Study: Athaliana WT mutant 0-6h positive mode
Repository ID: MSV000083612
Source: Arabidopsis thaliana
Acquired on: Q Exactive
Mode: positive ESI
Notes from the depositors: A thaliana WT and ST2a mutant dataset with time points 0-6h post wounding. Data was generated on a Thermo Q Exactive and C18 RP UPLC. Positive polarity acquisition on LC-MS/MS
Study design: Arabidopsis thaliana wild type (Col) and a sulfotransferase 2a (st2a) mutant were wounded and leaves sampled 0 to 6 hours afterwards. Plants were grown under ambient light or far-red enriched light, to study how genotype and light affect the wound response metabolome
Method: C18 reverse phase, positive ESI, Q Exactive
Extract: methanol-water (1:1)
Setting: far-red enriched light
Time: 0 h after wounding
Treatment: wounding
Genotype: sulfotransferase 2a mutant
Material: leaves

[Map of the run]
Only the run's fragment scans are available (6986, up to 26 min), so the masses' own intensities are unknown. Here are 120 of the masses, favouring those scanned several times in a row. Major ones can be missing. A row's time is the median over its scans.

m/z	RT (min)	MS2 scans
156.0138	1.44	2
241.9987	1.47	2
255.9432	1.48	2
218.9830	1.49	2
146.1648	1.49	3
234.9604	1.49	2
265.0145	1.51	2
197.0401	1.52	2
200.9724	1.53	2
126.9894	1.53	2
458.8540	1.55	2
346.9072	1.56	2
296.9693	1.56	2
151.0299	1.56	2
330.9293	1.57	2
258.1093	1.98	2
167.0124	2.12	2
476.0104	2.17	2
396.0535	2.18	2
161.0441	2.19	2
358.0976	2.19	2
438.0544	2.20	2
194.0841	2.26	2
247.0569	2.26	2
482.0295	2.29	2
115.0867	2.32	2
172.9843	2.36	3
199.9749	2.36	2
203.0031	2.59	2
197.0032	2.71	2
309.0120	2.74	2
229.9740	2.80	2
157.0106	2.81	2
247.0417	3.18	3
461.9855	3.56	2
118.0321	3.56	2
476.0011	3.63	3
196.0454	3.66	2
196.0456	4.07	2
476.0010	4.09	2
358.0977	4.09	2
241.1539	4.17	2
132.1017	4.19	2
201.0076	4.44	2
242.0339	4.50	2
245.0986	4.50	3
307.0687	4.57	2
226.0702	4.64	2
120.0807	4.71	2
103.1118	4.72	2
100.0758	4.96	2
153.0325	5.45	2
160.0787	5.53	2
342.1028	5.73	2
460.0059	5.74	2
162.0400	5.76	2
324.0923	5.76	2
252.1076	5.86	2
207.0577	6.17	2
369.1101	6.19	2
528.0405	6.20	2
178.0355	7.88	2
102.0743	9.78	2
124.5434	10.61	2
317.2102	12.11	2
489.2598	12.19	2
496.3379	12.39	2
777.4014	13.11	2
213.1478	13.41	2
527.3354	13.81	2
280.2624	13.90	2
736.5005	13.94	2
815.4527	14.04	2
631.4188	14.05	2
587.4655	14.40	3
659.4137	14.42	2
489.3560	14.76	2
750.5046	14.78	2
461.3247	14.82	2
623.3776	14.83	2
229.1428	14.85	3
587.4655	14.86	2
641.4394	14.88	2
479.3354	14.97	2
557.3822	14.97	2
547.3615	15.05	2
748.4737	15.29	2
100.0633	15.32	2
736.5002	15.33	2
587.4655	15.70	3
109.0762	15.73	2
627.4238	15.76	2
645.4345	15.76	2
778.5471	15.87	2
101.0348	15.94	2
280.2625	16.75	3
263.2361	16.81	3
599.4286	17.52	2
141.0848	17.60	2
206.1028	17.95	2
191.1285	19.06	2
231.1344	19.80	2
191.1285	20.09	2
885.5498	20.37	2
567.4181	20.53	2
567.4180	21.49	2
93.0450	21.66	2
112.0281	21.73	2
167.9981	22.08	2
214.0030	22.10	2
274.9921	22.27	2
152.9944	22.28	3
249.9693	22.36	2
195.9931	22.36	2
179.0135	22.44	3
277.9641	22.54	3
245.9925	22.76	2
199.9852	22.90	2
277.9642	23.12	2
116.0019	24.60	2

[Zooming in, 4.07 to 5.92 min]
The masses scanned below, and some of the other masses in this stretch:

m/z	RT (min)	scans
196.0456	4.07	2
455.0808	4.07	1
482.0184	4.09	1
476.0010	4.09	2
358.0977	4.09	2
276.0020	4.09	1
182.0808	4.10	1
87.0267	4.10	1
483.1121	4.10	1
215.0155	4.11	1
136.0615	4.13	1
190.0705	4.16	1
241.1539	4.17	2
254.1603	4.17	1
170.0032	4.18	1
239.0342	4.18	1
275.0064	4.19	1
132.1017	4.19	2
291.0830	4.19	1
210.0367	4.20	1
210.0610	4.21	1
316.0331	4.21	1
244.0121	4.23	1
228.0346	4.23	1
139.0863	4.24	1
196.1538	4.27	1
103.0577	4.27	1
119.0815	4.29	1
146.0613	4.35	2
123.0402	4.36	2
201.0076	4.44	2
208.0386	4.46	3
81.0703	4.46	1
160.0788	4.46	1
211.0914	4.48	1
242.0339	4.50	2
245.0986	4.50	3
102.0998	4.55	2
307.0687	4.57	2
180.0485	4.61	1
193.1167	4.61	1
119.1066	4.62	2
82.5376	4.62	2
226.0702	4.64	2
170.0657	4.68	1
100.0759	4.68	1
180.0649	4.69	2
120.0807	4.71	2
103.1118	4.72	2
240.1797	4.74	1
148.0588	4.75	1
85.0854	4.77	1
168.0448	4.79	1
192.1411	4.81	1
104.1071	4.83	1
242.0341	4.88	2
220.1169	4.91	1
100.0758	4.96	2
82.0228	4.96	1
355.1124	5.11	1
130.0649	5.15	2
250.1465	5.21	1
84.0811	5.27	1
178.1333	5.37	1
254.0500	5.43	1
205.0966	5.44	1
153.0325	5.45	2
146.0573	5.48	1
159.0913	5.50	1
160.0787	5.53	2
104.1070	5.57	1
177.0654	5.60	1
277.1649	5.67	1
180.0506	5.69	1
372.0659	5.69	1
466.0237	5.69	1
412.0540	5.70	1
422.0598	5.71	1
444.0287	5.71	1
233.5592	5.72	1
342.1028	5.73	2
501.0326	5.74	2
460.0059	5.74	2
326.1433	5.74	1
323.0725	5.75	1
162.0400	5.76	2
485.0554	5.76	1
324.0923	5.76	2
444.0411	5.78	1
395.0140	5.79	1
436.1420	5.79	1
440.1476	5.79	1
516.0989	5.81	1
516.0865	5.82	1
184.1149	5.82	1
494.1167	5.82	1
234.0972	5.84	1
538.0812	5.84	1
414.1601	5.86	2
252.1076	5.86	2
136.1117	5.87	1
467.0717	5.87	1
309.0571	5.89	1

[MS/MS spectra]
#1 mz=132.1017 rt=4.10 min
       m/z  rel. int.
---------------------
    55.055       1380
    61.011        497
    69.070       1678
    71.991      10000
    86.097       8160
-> Likely formula C6H13NO2 ([M+H]+, ion C6H14NO2+). Class: Carboxylic acids and derivatives.
Annotated peaks: 86.097: C5H12N+ | 69.070: C5H9+ | 55.055: C4H7+

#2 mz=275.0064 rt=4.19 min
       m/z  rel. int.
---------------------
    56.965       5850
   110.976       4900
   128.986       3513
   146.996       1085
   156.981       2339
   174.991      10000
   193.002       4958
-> Likely metal adduct ion.

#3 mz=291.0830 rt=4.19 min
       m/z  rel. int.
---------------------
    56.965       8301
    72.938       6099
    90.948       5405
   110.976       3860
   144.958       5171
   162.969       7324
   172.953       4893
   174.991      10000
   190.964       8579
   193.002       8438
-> Reads as calcium adduct ion (CaC7H20N2O6Na+).

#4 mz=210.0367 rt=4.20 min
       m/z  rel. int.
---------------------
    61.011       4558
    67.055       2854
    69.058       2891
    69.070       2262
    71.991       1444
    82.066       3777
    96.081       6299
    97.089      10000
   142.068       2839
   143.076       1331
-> Ion formula C7H9NNaO5+; adduct and structure open. This ion alone may not settle the call. Much of the strong signal is not assigned to this ion.

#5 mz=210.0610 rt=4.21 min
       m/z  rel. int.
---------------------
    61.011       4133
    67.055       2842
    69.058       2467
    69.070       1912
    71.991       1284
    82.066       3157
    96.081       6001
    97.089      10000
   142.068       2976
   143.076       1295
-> Tentative formulas, best first: C7H16NO2S2+ 0.72. If right, neutral C7H15NO2S2, [M+H]+. If C7H16NO2S2+: fragment formulas: 142.068 C7H12NS+, 96.081 C6H10N+, 82.066 C5H8N+, 71.991 C2H2NS+, 69.070 C5H9+, 67.055 C5H7+, 61.011 C2H5S+.

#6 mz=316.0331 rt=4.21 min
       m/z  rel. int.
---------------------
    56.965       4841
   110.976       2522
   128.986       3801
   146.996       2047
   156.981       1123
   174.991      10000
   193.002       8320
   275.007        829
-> Reads as calcium adduct ion (CaC10H14NO8+).

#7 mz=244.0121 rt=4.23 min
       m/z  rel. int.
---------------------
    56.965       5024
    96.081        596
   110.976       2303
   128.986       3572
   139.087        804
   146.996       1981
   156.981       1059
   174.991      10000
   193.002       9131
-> Reads as calcium adduct ion (CaC7H10NO6+).

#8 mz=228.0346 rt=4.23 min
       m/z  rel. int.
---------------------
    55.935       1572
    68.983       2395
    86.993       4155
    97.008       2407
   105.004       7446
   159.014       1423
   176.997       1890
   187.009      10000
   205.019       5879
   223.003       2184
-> Unknown.

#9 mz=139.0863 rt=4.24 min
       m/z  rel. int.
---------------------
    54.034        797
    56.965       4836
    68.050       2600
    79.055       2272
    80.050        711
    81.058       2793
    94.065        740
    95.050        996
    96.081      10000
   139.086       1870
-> Likely formula C7H10N2O ([M+H]+, ion C7H11N2O+).
Annotated peaks: 139.086: C7H11N2O+ (precursor) | 96.081: C6H10N+ | 95.050: C6H7O+ | 94.065: C6H8N+ | 80.050: C5H6N+ | 79.055: C6H7+ | 68.050: C4H6N+ | 54.034: C3H4N+

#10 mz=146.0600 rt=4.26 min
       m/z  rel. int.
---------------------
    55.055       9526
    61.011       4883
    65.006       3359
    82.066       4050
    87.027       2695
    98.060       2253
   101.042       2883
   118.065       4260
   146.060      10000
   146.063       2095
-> Ion formula probably C9H8NO+.

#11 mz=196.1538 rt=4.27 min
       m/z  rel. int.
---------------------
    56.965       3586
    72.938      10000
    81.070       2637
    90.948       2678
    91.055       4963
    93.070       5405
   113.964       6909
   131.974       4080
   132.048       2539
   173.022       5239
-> Unknown.

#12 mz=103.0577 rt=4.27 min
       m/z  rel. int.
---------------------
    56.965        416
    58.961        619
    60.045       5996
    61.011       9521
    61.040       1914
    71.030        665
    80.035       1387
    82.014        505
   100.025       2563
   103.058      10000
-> Ion formula probably C5H11S+. This spectrum alone may not be enough to confirm it.

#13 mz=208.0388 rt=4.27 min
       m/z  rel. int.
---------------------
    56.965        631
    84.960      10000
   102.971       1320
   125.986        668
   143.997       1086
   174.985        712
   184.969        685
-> Likely inorganic or metal-containing ion.

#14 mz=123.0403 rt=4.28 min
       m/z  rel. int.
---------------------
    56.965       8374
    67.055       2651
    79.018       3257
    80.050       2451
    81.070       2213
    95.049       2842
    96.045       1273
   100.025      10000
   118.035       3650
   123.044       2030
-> Reads as magnesium adduct ion (MgC4H7N2O+).

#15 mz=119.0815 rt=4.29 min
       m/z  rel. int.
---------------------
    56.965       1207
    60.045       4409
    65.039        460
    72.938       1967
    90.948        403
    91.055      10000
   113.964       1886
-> Ion formula probably C4H11N2O2+. Much of the strong signal is not assigned to this ion.

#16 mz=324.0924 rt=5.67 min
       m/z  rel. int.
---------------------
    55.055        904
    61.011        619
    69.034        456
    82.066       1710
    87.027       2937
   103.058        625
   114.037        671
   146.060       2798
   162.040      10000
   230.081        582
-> Ion formula probably C12H22NO5S2+.
Annotated peaks: 146.060: C9H8NO+ | 114.037: C5H8NS+ | 103.058: C5H11S+ | 87.027: C4H7S+ | 82.066: C5H8N+ | 69.034: C4H5O+ | 61.011: C2H5S+ | 55.055: C4H7+

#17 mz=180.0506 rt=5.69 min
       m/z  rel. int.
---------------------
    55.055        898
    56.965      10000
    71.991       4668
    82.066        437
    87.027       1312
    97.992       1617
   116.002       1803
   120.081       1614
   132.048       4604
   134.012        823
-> Likely formula C6H13NOS2 ([M+H]+, ion C6H14NOS2+). Much of the strong signal is not assigned to this ion.

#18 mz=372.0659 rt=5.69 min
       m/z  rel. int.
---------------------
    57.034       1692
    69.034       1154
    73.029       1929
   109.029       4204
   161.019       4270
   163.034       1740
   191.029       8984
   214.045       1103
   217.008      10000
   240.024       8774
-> Tentative formulas, best first: C15H19NO6PS+ 0.77. If right, neutral C15H18NO6PS, [M+H]+. If C15H19NO6PS+: peaks explained: 217.008 C8H10O3PS+, 109.029 C6H5O2+, 73.029 C3H5O2+, 69.034 C4H5O+, 57.034 C3H5O+. Neutral losses: C5H8O4 to 240.024.

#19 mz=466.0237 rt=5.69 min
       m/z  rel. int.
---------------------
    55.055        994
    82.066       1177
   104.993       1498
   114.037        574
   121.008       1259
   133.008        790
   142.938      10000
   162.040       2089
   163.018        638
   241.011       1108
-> Low-mass fragments fit 82.066 C5H8N+, 55.055 C4H7+.

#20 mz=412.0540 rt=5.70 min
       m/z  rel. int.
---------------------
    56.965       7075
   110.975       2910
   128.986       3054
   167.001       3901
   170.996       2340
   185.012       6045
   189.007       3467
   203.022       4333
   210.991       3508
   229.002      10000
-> Reads as calcium adduct ion (CaC15H18NO10+).

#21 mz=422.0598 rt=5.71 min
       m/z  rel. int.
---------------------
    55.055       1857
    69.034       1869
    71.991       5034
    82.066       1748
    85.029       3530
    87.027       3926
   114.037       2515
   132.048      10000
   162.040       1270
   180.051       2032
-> Likely 4-Methylthiobutyl glucosinolate, CSCCCCC(=NOS(=O)(=O)O)SC1OC(CO)C(O)C(O)C1O or a close isomer (C12H23NO9S3, [M+H]+). Class: Organooxygen compounds.
Annotated peaks: 132.048: C5H10NOS+ | 114.037: C5H8NS+ | 87.027: C4H7S+ | 85.029: C4H5O2+ | 82.066: C5H8N+ | 71.991: C2H2NS+ | 69.034: C4H5O+ | 55.055: C4H7+
Structure candidates for C12H23NO9S3 [M+H]+, most likely first: 4-Methylthiobutyl glucosinolate, CSCCCCC(=NOS(=O)(=O)O)SC1OC(CO)C(O)C(O)C1O, p=48% | something else, p=52%

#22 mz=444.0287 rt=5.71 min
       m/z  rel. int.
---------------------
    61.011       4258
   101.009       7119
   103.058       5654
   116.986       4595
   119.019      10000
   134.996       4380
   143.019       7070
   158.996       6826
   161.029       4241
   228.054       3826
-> No confident match or formula.

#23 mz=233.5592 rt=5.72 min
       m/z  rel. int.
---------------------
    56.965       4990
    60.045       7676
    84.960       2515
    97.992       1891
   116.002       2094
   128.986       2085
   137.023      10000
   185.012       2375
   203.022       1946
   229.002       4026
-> No confident match or formula.

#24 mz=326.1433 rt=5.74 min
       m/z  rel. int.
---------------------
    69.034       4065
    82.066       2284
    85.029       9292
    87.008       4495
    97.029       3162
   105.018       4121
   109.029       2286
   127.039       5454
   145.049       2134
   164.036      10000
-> Ion formula probably C12H24NO9+.
Annotated peaks: 145.049: C6H9O4+ | 127.039: C6H7O3+ | 109.029: C6H5O2+ | 105.018: C3H5O4+ | 97.029: C5H5O2+ | 87.008: C3H3O3+ | 85.029: C4H5O2+ | 69.034: C4H5O+

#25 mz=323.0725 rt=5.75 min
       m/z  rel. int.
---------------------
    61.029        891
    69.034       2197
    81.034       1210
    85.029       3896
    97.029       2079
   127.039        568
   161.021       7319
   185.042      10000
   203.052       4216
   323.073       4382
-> Tentatively Benzoic acid + 1O, O-Hex, O=C(O)c1ccccc1OC1OC(CO)C(O)C(O)C1O or a related isomer (C13H16O8, [M+Na]+). Class: Organooxygen compounds.
Annotated peaks: 323.073: C13H16NaO8+ (precursor) | 203.052: C6H12NaO6+ | 185.042: C6H10NaO5+ | 161.021: C7H6NaO3+ | 127.039: C6H7O3+ | 97.029: C5H5O2+ | 85.029: C4H5O2+ | 81.034: C5H5O+ | 69.034: C4H5O+ | 61.029: C2H5O2+
Structure candidates for C13H16O8 [M+Na]+, most likely first: Benzoic acid + 1O, O-Hex, O=C(O)c1ccccc1OC1OC(CO)C(O)C(O)C1O, p=10% | glucosyl salicylate, O=C(OC1OC(CO)C(O)C(O)C1O)c1ccccc1O, p=6% | something else, p=84%

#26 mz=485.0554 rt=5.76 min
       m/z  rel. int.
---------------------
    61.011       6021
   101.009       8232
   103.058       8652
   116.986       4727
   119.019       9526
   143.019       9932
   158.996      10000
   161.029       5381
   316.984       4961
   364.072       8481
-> Not annotated.

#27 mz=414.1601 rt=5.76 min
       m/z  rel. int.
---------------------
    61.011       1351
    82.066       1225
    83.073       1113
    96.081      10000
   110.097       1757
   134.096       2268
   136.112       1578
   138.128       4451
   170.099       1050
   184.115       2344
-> Likely formula C16H31NO7S2 ([M+H]+, ion C16H32NO7S2+).
Annotated peaks: 184.115: C10H18NS+ | 170.099: C9H16NS+ | 138.128: C9H16N+ | 136.112: C9H14N+ | 134.096: C9H12N+ | 110.097: C7H12N+ | 96.081: C6H10N+ | 82.066: C5H8N+ | 61.011: C2H5S+
Structure candidates for C16H31NO7S2 [M+H]+, most likely first: CS(=O)CCCCCCCCC(=NO)SC1OC(CO)C(O)C(O)C1O, p=15% | something else, p=85%

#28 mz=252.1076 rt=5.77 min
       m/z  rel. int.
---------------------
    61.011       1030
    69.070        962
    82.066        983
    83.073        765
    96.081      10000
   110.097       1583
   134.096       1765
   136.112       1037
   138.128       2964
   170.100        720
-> Ion formula probably C10H22NO2S2+. This ion alone may not settle the call.
Annotated peaks: 170.100: C9H16NS+ | 138.128: C9H16N+ | 136.112: C9H14N+ | 134.096: C9H12N+ | 110.097: C7H12N+ | 96.081: C6H10N+ | 82.066: C5H8N+ | 69.070: C5H9+ | 61.011: C2H5S+

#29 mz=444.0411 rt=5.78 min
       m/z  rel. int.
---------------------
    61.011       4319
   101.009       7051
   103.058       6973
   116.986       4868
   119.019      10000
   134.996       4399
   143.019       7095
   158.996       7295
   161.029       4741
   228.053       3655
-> Appears at about the same time as scan 21, and together they fit one molecule, C12H23NO9S3, as [M+H]+ there and [M+Na]+ here. So this ion is probably C12H23NNaO9S3+.
Annotated peaks: 228.053: C6H14NO6S+ | 158.996: C2H7O6S+ | 103.058: C5H11S+ | 61.011: C2H5S+

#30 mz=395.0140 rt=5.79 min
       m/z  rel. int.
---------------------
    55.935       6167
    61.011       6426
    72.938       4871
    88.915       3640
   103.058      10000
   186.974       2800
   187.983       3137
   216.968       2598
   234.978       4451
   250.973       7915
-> Likely inorganic or metal-containing ion.

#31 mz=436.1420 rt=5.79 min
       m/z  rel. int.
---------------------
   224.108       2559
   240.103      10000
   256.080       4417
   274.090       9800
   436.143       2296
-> Comes out with scan 27, and the two masses fit one molecule, C16H31NO7S2, as [M+H]+ there and [M+Na]+ here. So this ion is probably C16H31NNaO7S2+.
Annotated peaks: 436.143: C16H31NNaO7S2+ (precursor) | 274.090: C9H17NNaO7+ | 240.103: C10H19NNaO2S+

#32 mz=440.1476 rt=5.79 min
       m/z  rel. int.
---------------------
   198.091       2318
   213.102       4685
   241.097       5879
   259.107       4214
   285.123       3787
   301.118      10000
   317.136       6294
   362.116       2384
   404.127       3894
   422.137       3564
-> Likely formula C19H25N3O7S ([M+H]+, ion C19H26N3O7S+).
Annotated peaks: 422.137: C19H24N3O6S+ | 404.127: C19H22N3O5S+ | 362.116: C14H22N2O7S+• | 317.136: C13H21N2O7+ | 301.118: C16H17N2O4+ | 285.123: C13H19NO6+• | 259.107: C14H15N2O3+ | 241.097: C14H13N2O2+ | 213.102: C13H13N2O+

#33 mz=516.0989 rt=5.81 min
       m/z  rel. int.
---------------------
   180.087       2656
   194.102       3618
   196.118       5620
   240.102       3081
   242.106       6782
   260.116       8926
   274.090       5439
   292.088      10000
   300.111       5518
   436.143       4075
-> Ion formula C16H31NNaO10S3+; adduct and structure open. Class: Organooxygen compounds. This ion alone may not settle the call.
Annotated peaks: 436.143: C16H31NNaO7S2+ | 300.111: C10H22NO7S+ | 242.106: C8H20NO5S+ | 240.102: C15H14NO2+ | 196.118: C7H18NO5+ | 194.102: C7H16NO5+ | 180.087: C6H14NO5+

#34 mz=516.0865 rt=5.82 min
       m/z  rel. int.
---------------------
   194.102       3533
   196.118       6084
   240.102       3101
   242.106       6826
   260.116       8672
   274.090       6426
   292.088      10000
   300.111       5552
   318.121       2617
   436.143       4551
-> Unassigned.

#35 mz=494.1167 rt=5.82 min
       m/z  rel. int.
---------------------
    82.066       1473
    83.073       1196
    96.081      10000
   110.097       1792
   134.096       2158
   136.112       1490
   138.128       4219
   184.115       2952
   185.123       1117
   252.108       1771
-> [M+H]+ of C16H31NO10S3; best candidate, uncertain: (Methylsulfinyl)octyl glucosinolate, C[S+]([O-])CCCCCCCCC(=NOS(=O)(=O)O)SC1OC(CO)C(O)C(O)C1O. Class: Organooxygen compounds.
Annotated peaks: 252.108: C9H18NO7+ | 184.115: C10H18NS+ | 138.128: C9H16N+ | 136.112: C9H14N+ | 134.096: C9H12N+ | 110.097: C7H12N+ | 96.081: C6H10N+ | 82.066: C5H8N+
Structure candidates for C16H31NO10S3 [M+H]+, most likely first: (Methylsulfinyl)octyl glucosinolate, C[S+]([O-])CCCCCCCCC(=NOS(=O)(=O)O)SC1OC(CO)C(O)C(O)C1O, p=54% | something else, p=46%

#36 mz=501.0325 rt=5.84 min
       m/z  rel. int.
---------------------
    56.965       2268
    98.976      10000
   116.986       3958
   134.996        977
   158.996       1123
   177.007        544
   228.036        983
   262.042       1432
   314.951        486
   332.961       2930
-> Reads as calcium adduct ion (CaC16H18N4O10Cl+).

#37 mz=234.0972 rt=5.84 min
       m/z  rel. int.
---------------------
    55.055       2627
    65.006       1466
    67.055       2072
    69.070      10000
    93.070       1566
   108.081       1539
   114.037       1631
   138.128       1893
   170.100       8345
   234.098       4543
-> Likely 1-isothiocyanato-8-methanesulfinyloctane, C[S+]([O-])CCCCCCCCN=C=S or a close isomer (C10H19NOS2, [M+H]+).
Annotated peaks: 234.098: C10H20NOS2+ (precursor) | 170.100: C9H16NS+ | 138.128: C9H16N+ | 114.037: C5H8NS+ | 108.081: C7H10N+ | 93.070: C7H9+ | 69.070: C5H9+ | 67.055: C5H7+ | 65.006: CH5OS+ | 55.055: C4H7+
Structure candidates for C10H19NOS2 [M+H]+, most likely first: 1-isothiocyanato-8-methanesulfinyloctane, C[S+]([O-])CCCCCCCCN=C=S, p=39% | something else, p=61%

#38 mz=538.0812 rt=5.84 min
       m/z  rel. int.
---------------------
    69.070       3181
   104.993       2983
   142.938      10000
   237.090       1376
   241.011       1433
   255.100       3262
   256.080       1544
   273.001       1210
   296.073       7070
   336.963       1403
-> Elutes with scan 35, and the two masses fit one molecule, C16H31NO10S3, as [M+H]+ there and [M+2Na-H]+ here. From this scan alone: Low-mass fragments fit 69.070 C5H9+.

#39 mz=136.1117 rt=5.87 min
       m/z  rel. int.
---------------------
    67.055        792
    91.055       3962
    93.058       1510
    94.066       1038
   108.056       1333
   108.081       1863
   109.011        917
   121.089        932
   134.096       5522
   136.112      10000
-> Ion formula C9H14N+; adduct and structure open.
Annotated peaks: 136.112: C9H14N+ (precursor) | 121.089: C8H11N+• | 108.081: C7H10N+ | 94.066: C6H8N+ | 93.058: C6H7N+• | 91.055: C7H7+ | 67.055: C5H7+

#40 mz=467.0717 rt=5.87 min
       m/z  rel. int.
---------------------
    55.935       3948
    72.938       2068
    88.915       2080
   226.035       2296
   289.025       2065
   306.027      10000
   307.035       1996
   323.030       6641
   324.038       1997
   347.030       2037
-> Reads as iron adduct ion (FeC16H24N2O9Na+).

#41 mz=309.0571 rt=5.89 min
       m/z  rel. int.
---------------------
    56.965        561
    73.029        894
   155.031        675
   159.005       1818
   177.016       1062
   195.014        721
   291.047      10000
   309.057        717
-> Ion formula C12H14NaO8+; adduct and structure open.

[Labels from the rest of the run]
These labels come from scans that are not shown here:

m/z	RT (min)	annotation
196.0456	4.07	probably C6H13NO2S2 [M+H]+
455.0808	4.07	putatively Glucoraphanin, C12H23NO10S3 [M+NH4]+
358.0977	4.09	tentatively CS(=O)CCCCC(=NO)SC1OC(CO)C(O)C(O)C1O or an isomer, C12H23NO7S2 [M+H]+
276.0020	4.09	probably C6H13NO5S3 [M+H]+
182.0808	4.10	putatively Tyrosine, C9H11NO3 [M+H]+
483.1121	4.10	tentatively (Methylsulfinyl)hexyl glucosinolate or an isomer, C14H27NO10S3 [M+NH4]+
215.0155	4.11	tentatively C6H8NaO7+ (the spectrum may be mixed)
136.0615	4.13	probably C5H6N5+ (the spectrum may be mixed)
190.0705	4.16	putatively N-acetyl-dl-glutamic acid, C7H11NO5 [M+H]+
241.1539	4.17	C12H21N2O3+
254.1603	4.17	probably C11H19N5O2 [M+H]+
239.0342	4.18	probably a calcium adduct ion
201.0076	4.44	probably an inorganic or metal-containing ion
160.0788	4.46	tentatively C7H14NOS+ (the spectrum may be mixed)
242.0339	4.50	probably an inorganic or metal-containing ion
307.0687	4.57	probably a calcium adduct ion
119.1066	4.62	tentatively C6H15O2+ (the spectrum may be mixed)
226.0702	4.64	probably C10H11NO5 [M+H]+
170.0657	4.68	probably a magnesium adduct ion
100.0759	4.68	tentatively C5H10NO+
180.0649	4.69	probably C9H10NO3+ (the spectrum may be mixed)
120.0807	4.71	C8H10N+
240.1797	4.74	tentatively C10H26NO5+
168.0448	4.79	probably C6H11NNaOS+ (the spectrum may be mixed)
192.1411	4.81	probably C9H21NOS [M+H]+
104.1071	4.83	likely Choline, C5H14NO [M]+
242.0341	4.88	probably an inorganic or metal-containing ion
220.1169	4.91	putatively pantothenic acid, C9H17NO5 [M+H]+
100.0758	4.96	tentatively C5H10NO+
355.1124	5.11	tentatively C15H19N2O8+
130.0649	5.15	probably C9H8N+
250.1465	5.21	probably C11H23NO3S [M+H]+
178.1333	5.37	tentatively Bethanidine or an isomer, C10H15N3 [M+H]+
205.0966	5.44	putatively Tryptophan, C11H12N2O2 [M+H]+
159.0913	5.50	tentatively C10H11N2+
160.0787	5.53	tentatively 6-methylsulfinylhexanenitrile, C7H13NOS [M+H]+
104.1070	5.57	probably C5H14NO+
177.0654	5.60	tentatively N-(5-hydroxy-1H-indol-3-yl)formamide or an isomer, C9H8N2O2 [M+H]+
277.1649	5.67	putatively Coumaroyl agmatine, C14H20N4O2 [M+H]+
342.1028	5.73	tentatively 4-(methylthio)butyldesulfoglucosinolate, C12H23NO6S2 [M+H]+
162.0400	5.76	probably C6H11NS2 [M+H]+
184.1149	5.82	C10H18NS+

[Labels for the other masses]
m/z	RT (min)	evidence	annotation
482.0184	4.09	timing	probably [M+2Na-H]+ of the molecule that gives 455.0808 (putatively Glucoraphanin)
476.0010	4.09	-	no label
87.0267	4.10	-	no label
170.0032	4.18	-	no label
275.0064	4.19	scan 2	probably a metal adduct ion
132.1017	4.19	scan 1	probably C6H13NO2 [M+H]+
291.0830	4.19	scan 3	probably a calcium adduct ion
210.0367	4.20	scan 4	probably C7H9NNaO5+ (the spectrum may be mixed)
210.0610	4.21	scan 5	no label
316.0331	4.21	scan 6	probably a calcium adduct ion
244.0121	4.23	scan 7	probably a calcium adduct ion
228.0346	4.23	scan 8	no label
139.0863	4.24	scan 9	probably C7H10N2O [M+H]+
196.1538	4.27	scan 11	no label
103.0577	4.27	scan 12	tentatively C5H11S+
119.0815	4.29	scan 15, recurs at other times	tentatively C4H11N2O2+ (the spectrum may be mixed) (perhaps background, or a peak's tail)
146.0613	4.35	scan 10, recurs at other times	tentatively C9H8NO+ (perhaps background, or a peak's tail)
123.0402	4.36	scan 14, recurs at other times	probably a magnesium adduct ion (perhaps background, or a peak's tail)
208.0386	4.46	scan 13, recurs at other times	probably an inorganic or metal-containing ion (perhaps background, or a peak's tail)
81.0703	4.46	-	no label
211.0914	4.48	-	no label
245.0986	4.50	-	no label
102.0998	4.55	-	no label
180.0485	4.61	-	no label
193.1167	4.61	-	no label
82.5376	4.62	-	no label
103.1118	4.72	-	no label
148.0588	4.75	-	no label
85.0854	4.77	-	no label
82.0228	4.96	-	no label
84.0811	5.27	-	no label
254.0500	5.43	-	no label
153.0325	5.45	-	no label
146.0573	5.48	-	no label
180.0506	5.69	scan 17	probably C6H13NOS2 [M+H]+ (the spectrum may be mixed)
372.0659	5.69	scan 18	no label
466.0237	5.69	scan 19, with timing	probably [M+2Na-H]+ of the molecule that gives 422.0598 (likely 4-Methylthiobutyl glucosinolate or an isomer)
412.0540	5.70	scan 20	probably a calcium adduct ion
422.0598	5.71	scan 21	likely 4-Methylthiobutyl glucosinolate or an isomer, C12H23NO9S3 [M+H]+
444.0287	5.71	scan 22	no label
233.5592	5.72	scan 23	no label
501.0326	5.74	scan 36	probably a calcium adduct ion
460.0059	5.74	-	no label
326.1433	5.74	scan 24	tentatively C12H24NO9+
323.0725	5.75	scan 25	tentatively Benzoic acid + 1O, O-Hex or an isomer, C13H16O8 [M+Na]+
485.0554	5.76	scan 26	no label
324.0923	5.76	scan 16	tentatively C12H22NO5S2+
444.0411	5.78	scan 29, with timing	probably [M+Na]+ of the molecule that gives 422.0598 (likely 4-Methylthiobutyl glucosinolate or an isomer)
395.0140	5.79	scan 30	probably an inorganic or metal-containing ion
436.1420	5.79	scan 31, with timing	probably [M+Na]+ of the molecule that gives 414.1601 (C16H31NO7S2)
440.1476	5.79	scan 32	probably C19H25N3O7S [M+H]+
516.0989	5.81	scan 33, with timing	probably [M+Na]+ of the molecule that gives 494.1167 (tentatively (Methylsulfinyl)octyl glucosinolate)
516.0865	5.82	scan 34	no label
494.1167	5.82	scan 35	tentatively (Methylsulfinyl)octyl glucosinolate, C16H31NO10S3 [M+H]+
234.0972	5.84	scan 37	likely 1-isothiocyanato-8-methanesulfinyloctane or an isomer, C10H19NOS2 [M+H]+
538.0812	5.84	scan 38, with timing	probably [M+2Na-H]+ of the molecule that gives 494.1167 (tentatively (Methylsulfinyl)octyl glucosinolate)
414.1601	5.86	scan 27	probably C16H31NO7S2 [M+H]+
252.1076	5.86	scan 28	tentatively C10H22NO2S2+
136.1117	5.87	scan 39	C9H14N+
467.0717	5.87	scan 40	probably an iron adduct ion
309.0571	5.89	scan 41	probably C12H14NaO8+

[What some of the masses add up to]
- At 4.07 min, 2 masses probably come from one molecule, putatively Glucoraphanin (C12H23NO10S3): 455.0808 [M+NH4]+ and 482.0184 [M+2Na-H]+.
- At 5.71 min, 3 masses probably come from one molecule, likely 4-Methylthiobutyl glucosinolate or an isomer (C12H23NO9S3): 422.0598 [M+H]+, 444.0411 [M+Na]+ and 466.0237 [M+2Na-H]+.
- At 5.82 min, 3 masses probably come from one molecule, tentatively (Methylsulfinyl)octyl glucosinolate (C16H31NO10S3): 494.1167 [M+H]+, 516.0989 [M+Na]+ and 538.0812 [M+2Na-H]+.
- At 5.86 min, 2 masses probably come from one molecule, C16H31NO7S2: 414.1601 [M+H]+ and 436.1420 [M+Na]+.